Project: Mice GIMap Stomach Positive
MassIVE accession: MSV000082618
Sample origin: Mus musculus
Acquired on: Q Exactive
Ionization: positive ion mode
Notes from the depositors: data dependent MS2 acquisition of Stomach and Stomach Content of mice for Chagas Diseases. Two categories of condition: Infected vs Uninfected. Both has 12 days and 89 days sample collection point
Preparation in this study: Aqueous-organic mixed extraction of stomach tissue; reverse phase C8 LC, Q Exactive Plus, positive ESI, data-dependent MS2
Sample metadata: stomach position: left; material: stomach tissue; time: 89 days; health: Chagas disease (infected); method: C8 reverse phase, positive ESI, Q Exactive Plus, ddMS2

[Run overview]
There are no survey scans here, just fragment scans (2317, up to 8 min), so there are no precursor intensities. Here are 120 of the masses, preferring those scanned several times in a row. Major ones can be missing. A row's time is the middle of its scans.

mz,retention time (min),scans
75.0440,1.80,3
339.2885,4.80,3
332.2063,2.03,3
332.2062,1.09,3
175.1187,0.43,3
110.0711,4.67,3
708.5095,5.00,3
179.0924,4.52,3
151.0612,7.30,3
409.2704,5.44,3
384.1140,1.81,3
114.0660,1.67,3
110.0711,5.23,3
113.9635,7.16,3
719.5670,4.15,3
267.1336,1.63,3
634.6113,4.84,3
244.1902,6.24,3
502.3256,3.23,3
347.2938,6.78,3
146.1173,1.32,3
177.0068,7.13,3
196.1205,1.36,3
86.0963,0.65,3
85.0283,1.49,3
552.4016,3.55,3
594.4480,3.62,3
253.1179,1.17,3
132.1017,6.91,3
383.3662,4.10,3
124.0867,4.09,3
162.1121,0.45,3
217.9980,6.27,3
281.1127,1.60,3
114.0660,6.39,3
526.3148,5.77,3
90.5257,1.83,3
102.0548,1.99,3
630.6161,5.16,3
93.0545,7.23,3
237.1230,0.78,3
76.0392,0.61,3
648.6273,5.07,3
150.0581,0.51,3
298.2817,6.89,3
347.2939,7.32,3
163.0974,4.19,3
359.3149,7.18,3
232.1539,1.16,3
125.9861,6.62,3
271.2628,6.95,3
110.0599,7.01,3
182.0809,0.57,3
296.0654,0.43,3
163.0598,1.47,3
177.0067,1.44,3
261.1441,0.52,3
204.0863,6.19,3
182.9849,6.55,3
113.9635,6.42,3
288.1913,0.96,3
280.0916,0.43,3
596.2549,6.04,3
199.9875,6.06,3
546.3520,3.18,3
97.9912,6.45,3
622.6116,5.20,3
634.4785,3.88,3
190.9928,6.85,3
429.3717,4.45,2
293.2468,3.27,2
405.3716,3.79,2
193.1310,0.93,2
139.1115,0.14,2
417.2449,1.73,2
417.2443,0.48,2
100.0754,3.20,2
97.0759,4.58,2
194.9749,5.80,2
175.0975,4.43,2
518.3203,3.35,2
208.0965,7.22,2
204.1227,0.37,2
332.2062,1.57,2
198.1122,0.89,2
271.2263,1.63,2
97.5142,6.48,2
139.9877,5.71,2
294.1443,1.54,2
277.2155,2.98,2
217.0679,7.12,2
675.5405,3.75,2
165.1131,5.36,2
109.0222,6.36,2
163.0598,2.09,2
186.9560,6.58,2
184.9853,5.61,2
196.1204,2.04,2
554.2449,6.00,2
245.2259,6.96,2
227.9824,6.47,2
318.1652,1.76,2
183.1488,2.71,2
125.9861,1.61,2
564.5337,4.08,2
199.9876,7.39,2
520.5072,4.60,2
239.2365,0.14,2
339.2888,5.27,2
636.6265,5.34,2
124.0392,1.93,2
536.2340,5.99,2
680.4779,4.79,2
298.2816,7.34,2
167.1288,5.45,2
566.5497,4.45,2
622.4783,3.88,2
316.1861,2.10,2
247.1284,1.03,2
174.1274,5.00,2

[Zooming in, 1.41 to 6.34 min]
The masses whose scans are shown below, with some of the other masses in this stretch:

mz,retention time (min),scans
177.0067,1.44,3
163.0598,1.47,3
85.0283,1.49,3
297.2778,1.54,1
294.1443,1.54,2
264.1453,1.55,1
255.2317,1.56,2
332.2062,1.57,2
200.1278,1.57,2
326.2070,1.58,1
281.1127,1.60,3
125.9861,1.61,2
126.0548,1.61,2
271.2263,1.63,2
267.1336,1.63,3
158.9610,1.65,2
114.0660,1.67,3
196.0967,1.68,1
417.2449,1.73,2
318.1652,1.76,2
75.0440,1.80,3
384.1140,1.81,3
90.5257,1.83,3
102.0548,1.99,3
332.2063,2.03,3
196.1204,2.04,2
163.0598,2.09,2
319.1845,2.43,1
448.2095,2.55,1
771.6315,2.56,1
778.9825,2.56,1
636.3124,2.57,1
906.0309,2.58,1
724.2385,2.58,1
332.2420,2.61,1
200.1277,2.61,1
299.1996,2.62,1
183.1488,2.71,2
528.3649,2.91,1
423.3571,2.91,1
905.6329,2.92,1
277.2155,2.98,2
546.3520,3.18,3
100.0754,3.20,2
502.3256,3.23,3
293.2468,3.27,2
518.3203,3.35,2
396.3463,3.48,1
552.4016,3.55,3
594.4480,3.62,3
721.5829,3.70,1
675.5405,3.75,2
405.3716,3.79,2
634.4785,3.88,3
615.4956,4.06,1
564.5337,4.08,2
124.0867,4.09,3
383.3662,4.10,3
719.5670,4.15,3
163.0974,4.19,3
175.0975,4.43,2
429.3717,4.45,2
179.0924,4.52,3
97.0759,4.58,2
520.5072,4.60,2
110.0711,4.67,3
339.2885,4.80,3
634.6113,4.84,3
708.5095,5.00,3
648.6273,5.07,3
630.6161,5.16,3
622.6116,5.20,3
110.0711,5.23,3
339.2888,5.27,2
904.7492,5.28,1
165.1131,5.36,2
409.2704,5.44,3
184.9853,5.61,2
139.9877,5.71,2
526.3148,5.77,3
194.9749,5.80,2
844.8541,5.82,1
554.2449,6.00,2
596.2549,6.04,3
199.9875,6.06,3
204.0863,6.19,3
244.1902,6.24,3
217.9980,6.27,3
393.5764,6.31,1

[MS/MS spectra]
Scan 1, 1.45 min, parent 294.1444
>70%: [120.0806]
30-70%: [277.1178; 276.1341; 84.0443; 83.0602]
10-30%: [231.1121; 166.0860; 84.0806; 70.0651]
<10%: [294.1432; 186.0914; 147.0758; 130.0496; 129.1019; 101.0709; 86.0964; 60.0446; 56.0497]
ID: Tentatively Gln-Phe, NC(=O)CCC(N)C(=O)NC(Cc1ccccc1)C(=O)O or a related isomer (C14H19N3O4, [M+H]+).
Annotated peaks: 56.0497 = C3H6N+ | 60.0446 = C2H6NO+ | 70.0651 = C4H8N+ | 83.0602 = C4H7N2+ | 84.0443 = C4H6NO+ | 84.0806 = C5H10N+ | 86.0964 = C5H12N+ | 101.0709 = C4H9N2O+ (C10H11NO3 lost) | 120.0806 = C8H10N+ (C6H10N2O4 lost) | 129.1019 = C6H13N2O+ (C8H7NO3 lost) | 130.0496 = C5H8NO3+ (C9H12N2O lost) | 147.0758 = C5H11N2O3+ (C9H9NO lost) | 166.0860 = C9H12NO2+ (C5H8N2O2 lost) | 186.0914 = C12H12NO+ (C2H8N2O3 lost) | 231.1121 = C13H15N2O2+ (CH5NO2 lost) | 276.1341 = C14H18N3O3+ (H2O lost) | 277.1178 = C14H17N2O4+ (NH3 lost) | 294.1432 = C14H20N3O4+ precursor

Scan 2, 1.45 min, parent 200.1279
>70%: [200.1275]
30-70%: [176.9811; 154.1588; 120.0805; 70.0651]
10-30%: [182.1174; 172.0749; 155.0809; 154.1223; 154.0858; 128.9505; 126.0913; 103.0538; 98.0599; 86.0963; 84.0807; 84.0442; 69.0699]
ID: The ion is C10H18NO3+. A better scan would help confirm this.
Annotated peaks: 69.0699 = C5H9+ (C5H9NO3 lost) | 70.0651 = C4H8N+ (C6H10O3 lost) | 84.0442 = C4H6NO+ (C6H12O2 lost) | 84.0807 = C5H10N+ (C5H8O3 lost) | 86.0963 = C5H12N+ (C5H6O3 lost) | 98.0599 = C5H8NO+ (C5H10O2 lost) | 103.0538 = C8H7+ | 120.0805 = C8H10N+ | 126.0913 = C7H12NO+ (C3H6O2 lost) | 154.0858 = C8H12NO2+ (C2H6O lost) | 154.1223 = C9H16NO+ (CH2O2 lost) | 182.1174 = C10H16NO2+ (H2O lost) | 200.1275 = C10H18NO3+ precursor

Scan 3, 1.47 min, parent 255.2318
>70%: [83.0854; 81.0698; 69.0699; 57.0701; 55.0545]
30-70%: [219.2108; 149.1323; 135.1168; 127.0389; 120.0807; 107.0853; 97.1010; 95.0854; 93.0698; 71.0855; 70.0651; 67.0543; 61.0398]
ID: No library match. No confident formula. Precursor loses 2 H2O to 219.2108. By mass alone: 97.1010 C7H13+, 95.0854 C7H11+, 83.0854 C6H11+, 81.0698 C6H9+, 71.0855 C5H11+, 69.0699 C5H9+, 67.0543 C5H7+, 57.0701 C4H9+, 55.0545 C4H7+.

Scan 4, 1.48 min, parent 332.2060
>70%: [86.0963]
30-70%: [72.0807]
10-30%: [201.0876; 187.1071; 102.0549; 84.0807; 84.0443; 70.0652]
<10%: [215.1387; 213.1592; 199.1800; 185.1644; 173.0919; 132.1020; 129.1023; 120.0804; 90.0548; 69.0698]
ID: Tentative composition C16H30NO6+.
Annotated peaks: 69.0698 = C5H9+ | 70.0652 = C4H8N+ | 72.0807 = C4H10N+ | 84.0443 = C4H6NO+ | 84.0807 = C5H10N+ | 86.0963 = C5H12N+ | 90.0548 = C3H8NO2+ | 102.0549 = C4H8NO2+ | 120.0804 = C8H10N+ | 132.1020 = C6H14NO2+

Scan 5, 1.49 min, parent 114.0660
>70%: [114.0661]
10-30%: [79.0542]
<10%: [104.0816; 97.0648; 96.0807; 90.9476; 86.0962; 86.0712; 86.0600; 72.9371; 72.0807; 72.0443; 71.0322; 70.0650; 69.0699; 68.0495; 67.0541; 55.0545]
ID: The ion is C4H8N3O+.

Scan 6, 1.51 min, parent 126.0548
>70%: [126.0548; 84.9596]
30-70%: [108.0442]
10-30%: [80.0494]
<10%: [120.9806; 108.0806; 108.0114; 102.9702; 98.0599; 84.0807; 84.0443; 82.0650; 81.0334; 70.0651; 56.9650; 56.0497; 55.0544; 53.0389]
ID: C6H8NO2+; most likely C6H7NO2 as [M+H]+. No structure assigned.

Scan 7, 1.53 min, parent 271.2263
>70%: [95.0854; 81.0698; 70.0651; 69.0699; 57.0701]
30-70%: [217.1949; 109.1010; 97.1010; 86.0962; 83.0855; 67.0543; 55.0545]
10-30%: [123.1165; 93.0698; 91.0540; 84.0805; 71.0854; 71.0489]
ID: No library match. No confident formula. Precursor loses 3 H2O to 217.1949. By mass alone: 123.1165 C9H15+, 109.1010 C8H13+, 97.1010 C7H13+, 95.0854 C7H11+, 83.0855 C6H11+, 81.0698 C6H9+, 71.0854 C5H11+, 71.0489 C4H7O+, 70.0651 C4H8N+, 69.0699 C5H9+, 67.0543 C5H7+, 57.0701 C4H9+, 55.0545 C4H7+. Possible markers: 70.0651 (proline immonium).

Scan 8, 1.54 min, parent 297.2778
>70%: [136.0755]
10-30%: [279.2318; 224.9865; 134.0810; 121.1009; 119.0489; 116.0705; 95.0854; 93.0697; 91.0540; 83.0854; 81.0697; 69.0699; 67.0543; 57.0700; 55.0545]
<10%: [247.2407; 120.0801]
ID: The ion is C19H37O2+.

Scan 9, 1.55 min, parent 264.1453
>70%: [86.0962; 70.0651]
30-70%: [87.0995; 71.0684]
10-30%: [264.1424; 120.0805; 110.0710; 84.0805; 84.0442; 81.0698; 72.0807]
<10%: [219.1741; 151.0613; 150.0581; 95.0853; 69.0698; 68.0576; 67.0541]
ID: Tentatively Met-Leu, CSCCC(N)C(=O)NC(CC(C)C)C(=O)O or a related isomer (C11H22N2O3S, [M+H]+). The selected precursor is its M+1 isotope peak.

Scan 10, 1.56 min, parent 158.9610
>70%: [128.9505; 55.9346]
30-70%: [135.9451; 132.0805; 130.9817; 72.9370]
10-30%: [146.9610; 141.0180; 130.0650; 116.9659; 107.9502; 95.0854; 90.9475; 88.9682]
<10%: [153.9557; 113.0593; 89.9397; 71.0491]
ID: Reads as inorganic or metal-containing ion.

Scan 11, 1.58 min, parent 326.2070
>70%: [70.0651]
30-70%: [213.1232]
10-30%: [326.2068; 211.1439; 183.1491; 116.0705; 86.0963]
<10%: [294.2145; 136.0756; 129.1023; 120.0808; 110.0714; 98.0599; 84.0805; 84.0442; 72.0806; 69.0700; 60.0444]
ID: Tentatively Ile-Pro-Pro, CCC(C)C(N)C(=O)N1CCCC1C(=O)N1CCCC1C(=O)O or a related isomer (C16H27N3O4, [M+H]+). Likely class: Polypeptides.
Annotated peaks: 70.0651 = C4H8N+ | 84.0805 = C5H10N+ | 86.0963 = C5H12N+ | 98.0599 = C5H8NO+ | 116.0705 = C5H10NO2+ | 120.0808 = C8H10N+ | 129.1023 = C6H13N2O+ (C10H15NO3 lost) | 183.1491 = C10H19N2O+ (C6H9NO3 lost) | 211.1439 = C11H19N2O2+ (C5H9NO2 lost) | 213.1232 = C10H17N2O3+ (C6H11NO lost) | 326.2068 = C16H28N3O4+ precursor

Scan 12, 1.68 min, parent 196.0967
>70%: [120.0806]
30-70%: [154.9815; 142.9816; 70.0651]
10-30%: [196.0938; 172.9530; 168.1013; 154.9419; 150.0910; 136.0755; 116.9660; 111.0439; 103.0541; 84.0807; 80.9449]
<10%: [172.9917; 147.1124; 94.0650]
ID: Tentatively Tyrosine methyl ester, COC(=O)C(N)Cc1ccc(O)cc1 (C10H13NO3, [M+H]+).
Ranked candidates for C10H13NO3 [M+H]+: Tyrosine methyl ester, COC(=O)C(N)Cc1ccc(O)cc1: 0.54 | none of these: 0.46
Annotated peaks: 70.0651 = C4H8N+ (C6H6O3 lost) | 84.0807 = C5H10N+ (C5H4O3 lost) | 94.0650 = C6H8N+ (C4H6O3 lost) | 103.0541 = C8H7+ (C2H7NO3 lost) | 111.0439 = C6H7O2+ (C4H7NO lost) | 120.0806 = C8H10N+ (C2H4O3 lost) | 136.0755 = C8H10NO+ (C2H4O2 lost) | 150.0910 = C9H12NO+ (CH2O2 lost) | 168.1013 = C9H14NO2+ (CO lost)

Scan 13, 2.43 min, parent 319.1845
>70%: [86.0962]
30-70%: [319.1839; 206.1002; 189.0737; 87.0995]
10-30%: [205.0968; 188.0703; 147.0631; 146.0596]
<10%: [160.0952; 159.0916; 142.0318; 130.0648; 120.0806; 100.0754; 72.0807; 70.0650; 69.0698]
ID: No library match. No confident formula. By mass alone: 86.0962 C5H12N+, 72.0807 C4H10N+, 70.0650 C4H8N+, 69.0698 C5H9+. Possible markers: 86.0962 (leucine or isoleucine immonium).

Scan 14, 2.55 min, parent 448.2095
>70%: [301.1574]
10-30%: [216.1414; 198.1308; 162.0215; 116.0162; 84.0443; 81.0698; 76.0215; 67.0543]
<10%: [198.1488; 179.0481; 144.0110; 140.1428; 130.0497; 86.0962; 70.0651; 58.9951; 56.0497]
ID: C19H34N3O7S+; most likely C19H33N3O7S as [M+H]+. No structure assigned. A better scan would help confirm this.
Ranked candidates for C19H33N3O7S [M+H]+: CCCCCCC(CC=O)SCC(NC(=O)CCC(N)C(=O)O)C(=O)NCC(=O)O: 0.31 | CCCCCCCC(C=O)SCC(NC(=O)CCC(N)C(=O)O)C(=O)NCC(=O)O (in silico): 0.03 | none of these: 0.66
Annotated peaks: 56.0497 = C3H6N+ | 58.9951 = C2H3S+ | 67.0543 = C5H7+ | 70.0651 = C4H8N+ | 76.0215 = C2H6NS+ | 81.0698 = C6H9+ | 84.0443 = C4H6NO+ | 86.0962 = C5H12N+ | 116.0162 = C4H6NOS+ | 130.0497 = C5H8NO3+ | 140.1428 = C9H18N+ | 144.0110 = C5H6NO2S+ | 162.0215 = C5H8NO3S+ | 198.1308 = C11H20NS+ | 198.1488 = C11H20NO2+ | 216.1414 = C11H22NOS+ | 301.1574 = C14H25N2O3S+ (C5H9NO4 lost)

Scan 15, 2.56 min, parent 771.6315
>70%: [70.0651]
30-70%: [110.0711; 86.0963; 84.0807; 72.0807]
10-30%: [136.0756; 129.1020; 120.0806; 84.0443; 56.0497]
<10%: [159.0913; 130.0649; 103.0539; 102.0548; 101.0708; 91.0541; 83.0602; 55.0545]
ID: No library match. No confident formula. By mass alone: 159.0913 C10H11N2+, 136.0756 C8H10NO+, 130.0649 C9H8N+, 129.1020 C6H13N2O+, 120.0806 C8H10N+, 110.0711 C5H8N3+, 103.0539 C8H7+, 102.0548 C4H8NO2+, 101.0708 C4H9N2O+, 91.0541 C7H7+, 86.0963 C5H12N+, 84.0807 C5H10N+, 84.0443 C4H6NO+, 83.0602 C4H7N2+, 72.0807 C4H10N+, 70.0651 C4H8N+, 56.0497 C3H6N+, 55.0545 C4H7+. Possible markers: 136.0756 (tyrosine immonium), 120.0806 (phenylalanine immonium), 110.0711 (histidine immonium).

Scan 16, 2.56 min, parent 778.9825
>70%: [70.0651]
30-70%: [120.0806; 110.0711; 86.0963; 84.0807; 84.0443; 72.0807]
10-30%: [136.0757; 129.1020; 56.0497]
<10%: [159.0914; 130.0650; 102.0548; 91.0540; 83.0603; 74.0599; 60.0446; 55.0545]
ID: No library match. No confident formula. By mass alone: 159.0914 C10H11N2+, 136.0757 C8H10NO+, 130.0650 C9H8N+, 129.1020 C6H13N2O+, 120.0806 C8H10N+, 110.0711 C5H8N3+, 102.0548 C4H8NO2+, 91.0540 C7H7+, 86.0963 C5H12N+, 84.0807 C5H10N+, 84.0443 C4H6NO+, 83.0603 C4H7N2+, 74.0599 C3H8NO+, 72.0807 C4H10N+, 70.0651 C4H8N+, 60.0446 C2H6NO+, 56.0497 C3H6N+, 55.0545 C4H7+. Possible markers: 136.0757 (tyrosine immonium), 120.0806 (phenylalanine immonium), 110.0711 (histidine immonium).

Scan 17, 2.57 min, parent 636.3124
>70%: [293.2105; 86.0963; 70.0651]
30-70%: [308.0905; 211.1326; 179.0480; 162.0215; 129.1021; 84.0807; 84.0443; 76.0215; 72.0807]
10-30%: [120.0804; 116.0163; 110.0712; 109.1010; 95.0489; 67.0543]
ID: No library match. No confident formula. By mass alone: 129.1021 C6H13N2O+, 120.0804 C8H10N+, 110.0712 C5H8N3+, 109.1010 C8H13+, 95.0489 C6H7O+, 86.0963 C5H12N+, 84.0807 C5H10N+, 84.0443 C4H6NO+, 72.0807 C4H10N+, 70.0651 C4H8N+, 67.0543 C5H7+. Possible markers: 120.0804 (phenylalanine immonium), 110.0712 (histidine immonium), 86.0963 (leucine or isoleucine immonium).

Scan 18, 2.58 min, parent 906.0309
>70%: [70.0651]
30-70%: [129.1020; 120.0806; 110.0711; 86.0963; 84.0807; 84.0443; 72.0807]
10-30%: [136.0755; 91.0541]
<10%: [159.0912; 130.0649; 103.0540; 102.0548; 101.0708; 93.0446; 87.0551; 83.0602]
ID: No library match. No confident formula. By mass alone: 159.0912 C10H11N2+, 136.0755 C8H10NO+, 130.0649 C9H8N+, 129.1020 C6H13N2O+, 120.0806 C8H10N+, 110.0711 C5H8N3+, 103.0540 C8H7+, 102.0548 C4H8NO2+, 101.0708 C4H9N2O+, 93.0446 C5H5N2+, 91.0541 C7H7+, 87.0551 C3H7N2O+, 86.0963 C5H12N+, 84.0807 C5H10N+, 84.0443 C4H6NO+, 83.0602 C4H7N2+, 72.0807 C4H10N+, 70.0651 C4H8N+. Possible markers: 136.0755 (tyrosine immonium), 120.0806 (phenylalanine immonium), 110.0711 (histidine immonium).

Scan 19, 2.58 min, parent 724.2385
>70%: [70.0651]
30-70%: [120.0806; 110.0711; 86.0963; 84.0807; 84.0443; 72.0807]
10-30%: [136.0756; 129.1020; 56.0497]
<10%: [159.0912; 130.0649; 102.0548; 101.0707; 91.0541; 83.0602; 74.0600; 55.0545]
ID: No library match. Tentative formulas, best first: C28H42N3O19+ 0.21. By mass alone: 159.0912 C10H11N2+, 136.0756 C8H10NO+, 130.0649 C9H8N+, 129.1020 C6H13N2O+, 120.0806 C8H10N+, 110.0711 C5H8N3+, 102.0548 C4H8NO2+, 101.0707 C4H9N2O+, 91.0541 C7H7+, 86.0963 C5H12N+, 84.0807 C5H10N+, 84.0443 C4H6NO+, 83.0602 C4H7N2+, 74.0600 C3H8NO+, 72.0807 C4H10N+, 70.0651 C4H8N+, 56.0497 C3H6N+, 55.0545 C4H7+. Possible markers: 136.0756 (tyrosine immonium), 120.0806 (phenylalanine immonium), 110.0711 (histidine immonium).

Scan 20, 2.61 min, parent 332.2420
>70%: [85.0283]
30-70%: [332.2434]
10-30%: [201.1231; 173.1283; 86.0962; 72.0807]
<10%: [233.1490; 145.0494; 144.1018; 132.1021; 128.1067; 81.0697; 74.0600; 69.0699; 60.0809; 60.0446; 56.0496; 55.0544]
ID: Level 3: CAR 10:0;O | C17H33NO5 | [M+H]+.
Annotated peaks: 60.0446 = C2H6NO+ | 60.0809 = C3H10N+ | 69.0699 = C5H9+ | 72.0807 = C4H10N+ | 74.0600 = C3H8NO+ | 85.0283 = C4H5O2+ | 86.0962 = C5H12N+ | 128.1067 = C7H14NO+ | 145.0494 = C6H9O4+ (C11H25NO lost) | 332.2434 = C17H34NO5+ precursor

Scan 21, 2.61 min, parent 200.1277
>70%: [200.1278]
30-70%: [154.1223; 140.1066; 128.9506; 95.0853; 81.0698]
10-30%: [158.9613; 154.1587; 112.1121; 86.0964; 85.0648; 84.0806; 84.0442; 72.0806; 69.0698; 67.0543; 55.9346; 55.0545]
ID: The ion is C10H18NO3+.
Annotated peaks: 55.0545 = C4H7+ (C6H11NO3 lost) | 67.0543 = C5H7+ (C5H11NO3 lost) | 69.0698 = C5H9+ (C5H9NO3 lost) | 72.0806 = C4H10N+ (C6H8O3 lost) | 81.0698 = C6H9+ (C4H9NO3 lost) | 84.0442 = C4H6NO+ (C6H12O2 lost) | 84.0806 = C5H10N+ (C5H8O3 lost) | 85.0648 = C5H9O+ (C5H9NO2 lost) | 86.0964 = C5H12N+ (C5H6O3 lost) | 95.0853 = C7H11+ (C3H7NO3 lost) | 112.1121 = C7H14N+ (C3H4O3 lost) | 140.1066 = C8H14NO+ (C2H4O2 lost) | 154.1223 = C9H16NO+ (CH2O2 lost) | 200.1278 = C10H18NO3+ precursor

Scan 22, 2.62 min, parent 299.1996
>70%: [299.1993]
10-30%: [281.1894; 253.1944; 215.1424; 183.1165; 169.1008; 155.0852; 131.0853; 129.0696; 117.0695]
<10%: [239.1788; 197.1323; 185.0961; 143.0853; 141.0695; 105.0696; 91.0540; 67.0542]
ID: The ion is C20H27O2+.
Annotated peaks: 67.0542 = C5H7+ | 91.0540 = C7H7+ | 105.0696 = C8H9+ (C12H18O2 lost) | 117.0695 = C9H9+ (C11H18O2 lost) | 129.0696 = C10H9+ (C10H18O2 lost) | 131.0853 = C10H11+ (C10H16O2 lost) | 141.0695 = C11H9+ (C9H18O2 lost) | 143.0853 = C11H11+ (C9H16O2 lost) | 155.0852 = C12H11+ (C8H16O2 lost) | 169.1008 = C13H13+ (C7H14O2 lost) | 183.1165 = C14H15+ (C6H12O2 lost) | 185.0961 = C13H13O+ (C7H14O lost) | 197.1323 = C15H17+ (C5H10O2 lost) | 215.1424 = C15H19O+ (C5H8O lost) | 239.1788 = C18H23+ (C2H4O2 lost) | 253.1944 = C19H25+ (CH2O2 lost) | 281.1894 = C20H25O+ (H2O lost) | 299.1993 = C20H27O2+ precursor

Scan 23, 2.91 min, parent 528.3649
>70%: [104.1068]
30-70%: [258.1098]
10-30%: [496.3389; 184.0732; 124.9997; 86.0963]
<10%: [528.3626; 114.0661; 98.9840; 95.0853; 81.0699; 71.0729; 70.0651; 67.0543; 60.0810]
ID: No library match. Tentative formulas, best first: C25H55NO8P+ 0.45. Precursor loses CH4O to 496.3389. By mass alone: 104.1068 C5H14NO+, 86.0963 C5H12N+, 60.0810 C3H10N+. Possible markers: 104.1068 (choline).

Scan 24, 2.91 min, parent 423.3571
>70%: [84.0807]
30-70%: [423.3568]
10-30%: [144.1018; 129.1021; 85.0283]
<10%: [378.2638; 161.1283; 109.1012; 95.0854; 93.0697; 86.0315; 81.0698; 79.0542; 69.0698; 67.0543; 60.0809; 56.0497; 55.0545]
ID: Level 3: related to FA 18:2 amide of lysine, with +CH2 (+14.0157 Da). Likely C25H46N2O3, observed as [M+H]+. The link is tentative.
Annotated peaks: 79.0542 = C6H7+ | 81.0698 = C6H9+ | 84.0807 = C5H10N+ | 93.0697 = C7H9+ | 95.0854 = C7H11+ | 109.1012 = C8H13+ | 129.1021 = C6H13N2O+ | 144.1018 = C7H14NO2+ | 161.1283 = C7H17N2O2+ | 423.3568 = C25H47N2O3+ precursor

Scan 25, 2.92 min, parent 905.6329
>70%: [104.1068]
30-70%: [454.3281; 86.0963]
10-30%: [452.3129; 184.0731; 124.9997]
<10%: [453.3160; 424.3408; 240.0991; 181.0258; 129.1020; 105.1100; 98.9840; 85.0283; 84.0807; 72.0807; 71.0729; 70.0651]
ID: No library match. No confident formula. By mass alone: 104.1068 C5H14NO+, 86.0963 C5H12N+. Possible markers: 104.1068 (choline).

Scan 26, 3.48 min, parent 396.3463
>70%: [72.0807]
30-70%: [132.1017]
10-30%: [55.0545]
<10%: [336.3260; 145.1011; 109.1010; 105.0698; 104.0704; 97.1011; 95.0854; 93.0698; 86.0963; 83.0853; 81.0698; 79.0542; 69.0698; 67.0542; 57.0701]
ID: Probably FA 18:1 amide of leucine, C24H45NO3, as [M+H]+.
Annotated peaks: 55.0545 = C4H7+ | 69.0698 = C5H9+ | 72.0807 = C4H10N+ | 81.0698 = C6H9+ | 95.0854 = C7H11+ | 104.0704 = C4H10NO2+ | 132.1017 = C6H14NO2+ | 336.3260 = C22H42NO+ (C2H4O2 lost)

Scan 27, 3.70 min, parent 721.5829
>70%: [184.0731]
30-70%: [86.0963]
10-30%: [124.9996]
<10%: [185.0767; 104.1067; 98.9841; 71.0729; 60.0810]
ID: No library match. Tentative formulas, best first: C39H82N2O7P+ 0.57. If C39H82N2O7P+: assigned product ions: 184.0731 C5H15NO4P+, 124.9996 C2H6O4P+, 86.0963 C5H12N+, 60.0810 C3H10N+.

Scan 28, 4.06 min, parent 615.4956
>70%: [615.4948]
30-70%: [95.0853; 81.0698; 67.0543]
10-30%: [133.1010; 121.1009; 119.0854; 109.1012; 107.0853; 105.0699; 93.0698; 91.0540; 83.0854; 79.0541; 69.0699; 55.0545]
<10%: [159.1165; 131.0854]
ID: C39H67O5+; most likely C39H66O5 as [M+H]+. No structure assigned.
Annotated peaks: 55.0545 = C4H7+ | 67.0543 = C5H7+ | 69.0699 = C5H9+ | 79.0541 = C6H7+ | 81.0698 = C6H9+ | 83.0854 = C6H11+ | 91.0540 = C7H7+ | 93.0698 = C7H9+ | 95.0853 = C7H11+ | 105.0699 = C8H9+ | 107.0853 = C8H11+ | 109.1012 = C8H13+ | 119.0854 = C9H11+ | 121.1009 = C9H13+ | 131.0854 = C10H11+ | 133.1010 = C10H13+ | 159.1165 = C12H15+ | 615.4948 = C39H67O5+ precursor

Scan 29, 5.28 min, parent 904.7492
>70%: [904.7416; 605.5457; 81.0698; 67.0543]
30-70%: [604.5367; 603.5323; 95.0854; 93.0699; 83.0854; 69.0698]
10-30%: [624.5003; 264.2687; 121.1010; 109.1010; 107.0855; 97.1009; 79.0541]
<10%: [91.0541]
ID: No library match. No confident formula. By mass alone: 121.1010 C9H13+, 109.1010 C8H13+, 107.0855 C8H11+, 97.1009 C7H13+, 95.0854 C7H11+, 93.0699 C7H9+, 91.0541 C7H7+, 83.0854 C6H11+, 81.0698 C6H9+, 79.0541 C6H7+, 69.0698 C5H9+, 67.0543 C5H7+.

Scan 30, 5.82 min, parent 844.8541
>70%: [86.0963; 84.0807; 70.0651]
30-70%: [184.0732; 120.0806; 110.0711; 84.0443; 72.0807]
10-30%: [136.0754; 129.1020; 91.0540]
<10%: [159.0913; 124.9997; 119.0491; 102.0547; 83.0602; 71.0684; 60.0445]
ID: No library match. No confident formula. By mass alone: 159.0913 C10H11N2+, 136.0754 C8H10NO+, 129.1020 C6H13N2O+, 120.0806 C8H10N+, 110.0711 C5H8N3+, 102.0547 C4H8NO2+, 91.0540 C7H7+, 86.0963 C5H12N+, 84.0807 C5H10N+, 84.0443 C4H6NO+, 83.0602 C4H7N2+, 72.0807 C4H10N+, 70.0651 C4H8N+, 60.0445 C2H6NO+. Possible markers: 136.0754 (tyrosine immonium), 120.0806 (phenylalanine immonium), 110.0711 (histidine immonium).

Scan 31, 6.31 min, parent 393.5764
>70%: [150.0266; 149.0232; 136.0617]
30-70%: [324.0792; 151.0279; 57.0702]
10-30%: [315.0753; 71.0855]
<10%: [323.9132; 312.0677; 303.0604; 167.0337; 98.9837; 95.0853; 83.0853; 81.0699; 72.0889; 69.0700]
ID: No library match. No confident formula. By mass alone: 136.0617 C5H6N5+, 95.0853 C7H11+, 83.0853 C6H11+, 81.0699 C6H9+, 71.0855 C5H11+, 69.0700 C5H9+, 57.0702 C4H9+. Possible markers: 136.0617 (protonated adenine).

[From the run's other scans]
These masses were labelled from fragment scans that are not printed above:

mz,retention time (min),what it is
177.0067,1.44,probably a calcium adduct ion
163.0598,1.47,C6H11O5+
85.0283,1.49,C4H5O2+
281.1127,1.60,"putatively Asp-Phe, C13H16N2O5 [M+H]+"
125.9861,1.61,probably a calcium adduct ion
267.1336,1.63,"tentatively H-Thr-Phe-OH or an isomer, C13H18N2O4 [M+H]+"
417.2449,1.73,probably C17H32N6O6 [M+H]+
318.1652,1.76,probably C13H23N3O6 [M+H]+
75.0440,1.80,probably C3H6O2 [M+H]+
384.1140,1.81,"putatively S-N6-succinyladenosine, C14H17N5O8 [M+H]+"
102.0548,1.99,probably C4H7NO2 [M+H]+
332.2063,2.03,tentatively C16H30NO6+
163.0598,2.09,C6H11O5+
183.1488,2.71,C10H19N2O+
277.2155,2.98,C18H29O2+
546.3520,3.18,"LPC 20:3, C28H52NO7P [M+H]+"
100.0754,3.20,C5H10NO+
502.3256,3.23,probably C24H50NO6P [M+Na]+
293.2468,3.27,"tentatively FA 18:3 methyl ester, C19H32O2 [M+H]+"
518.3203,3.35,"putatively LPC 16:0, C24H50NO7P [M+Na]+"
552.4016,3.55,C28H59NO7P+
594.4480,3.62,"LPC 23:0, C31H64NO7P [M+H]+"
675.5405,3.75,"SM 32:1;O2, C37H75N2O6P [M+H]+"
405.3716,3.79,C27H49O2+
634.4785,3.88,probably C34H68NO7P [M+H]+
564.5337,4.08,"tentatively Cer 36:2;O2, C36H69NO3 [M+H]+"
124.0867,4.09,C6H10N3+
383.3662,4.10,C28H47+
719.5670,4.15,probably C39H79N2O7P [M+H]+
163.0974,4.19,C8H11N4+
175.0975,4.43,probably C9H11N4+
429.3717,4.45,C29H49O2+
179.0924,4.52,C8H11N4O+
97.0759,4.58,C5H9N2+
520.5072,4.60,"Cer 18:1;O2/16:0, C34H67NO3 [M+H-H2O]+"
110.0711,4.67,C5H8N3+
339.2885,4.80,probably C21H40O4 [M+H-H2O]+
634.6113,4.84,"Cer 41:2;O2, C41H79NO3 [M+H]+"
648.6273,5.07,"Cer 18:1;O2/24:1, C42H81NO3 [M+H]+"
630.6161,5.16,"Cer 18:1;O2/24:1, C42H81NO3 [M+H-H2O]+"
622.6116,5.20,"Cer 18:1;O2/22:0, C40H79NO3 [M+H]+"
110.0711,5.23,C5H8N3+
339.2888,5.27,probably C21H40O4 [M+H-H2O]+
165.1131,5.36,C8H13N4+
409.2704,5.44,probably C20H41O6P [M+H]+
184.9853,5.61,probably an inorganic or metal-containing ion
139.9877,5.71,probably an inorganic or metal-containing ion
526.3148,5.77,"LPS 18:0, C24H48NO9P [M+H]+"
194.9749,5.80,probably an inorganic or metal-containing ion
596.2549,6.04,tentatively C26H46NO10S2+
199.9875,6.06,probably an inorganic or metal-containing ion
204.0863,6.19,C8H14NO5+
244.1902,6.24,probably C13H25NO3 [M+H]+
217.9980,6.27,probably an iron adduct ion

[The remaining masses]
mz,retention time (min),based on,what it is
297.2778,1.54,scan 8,probably C19H37O2+
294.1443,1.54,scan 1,"tentatively Gln-Phe or an isomer, C14H19N3O4 [M+H]+"
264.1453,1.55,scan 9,perhaps an isotope peak of C11H23N2O3S+
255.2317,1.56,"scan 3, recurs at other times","no label (perhaps background, or a peak's tail)"
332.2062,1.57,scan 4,tentatively C16H30NO6+
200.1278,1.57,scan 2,probably C10H18NO3+
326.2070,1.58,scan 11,"tentatively Ile-Pro-Pro or an isomer, C16H27N3O4 [M+H]+"
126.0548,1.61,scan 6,probably C6H7NO2 [M+H]+
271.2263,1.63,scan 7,no label
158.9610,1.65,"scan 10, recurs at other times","probably an inorganic or metal-containing ion (perhaps background, or a peak's tail)"
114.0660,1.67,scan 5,probably C4H8N3O+
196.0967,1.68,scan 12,"tentatively Tyrosine methyl ester, C10H13NO3 [M+H]+"
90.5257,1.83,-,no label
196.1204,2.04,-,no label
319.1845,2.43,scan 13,no label
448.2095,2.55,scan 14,probably C19H33N3O7S [M+H]+
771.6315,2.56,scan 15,no label
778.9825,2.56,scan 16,no label
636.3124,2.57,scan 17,no label
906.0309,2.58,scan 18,no label
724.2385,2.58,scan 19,no label
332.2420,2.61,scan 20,"CAR 10:0;O, C17H33NO5 [M+H]+"
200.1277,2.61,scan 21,C10H18NO3+
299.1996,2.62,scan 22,C20H27O2+
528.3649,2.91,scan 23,no label
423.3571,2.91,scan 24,probably C25H46N2O3 [M+H]+
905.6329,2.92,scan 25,no label
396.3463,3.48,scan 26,"likely FA 18:1 amide of leucine, C24H45NO3 [M+H]+"
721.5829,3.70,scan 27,no label
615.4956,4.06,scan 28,probably C39H66O5 [M+H]+
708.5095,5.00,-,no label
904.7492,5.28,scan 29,no label
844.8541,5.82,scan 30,no label
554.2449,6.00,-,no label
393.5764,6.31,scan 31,no label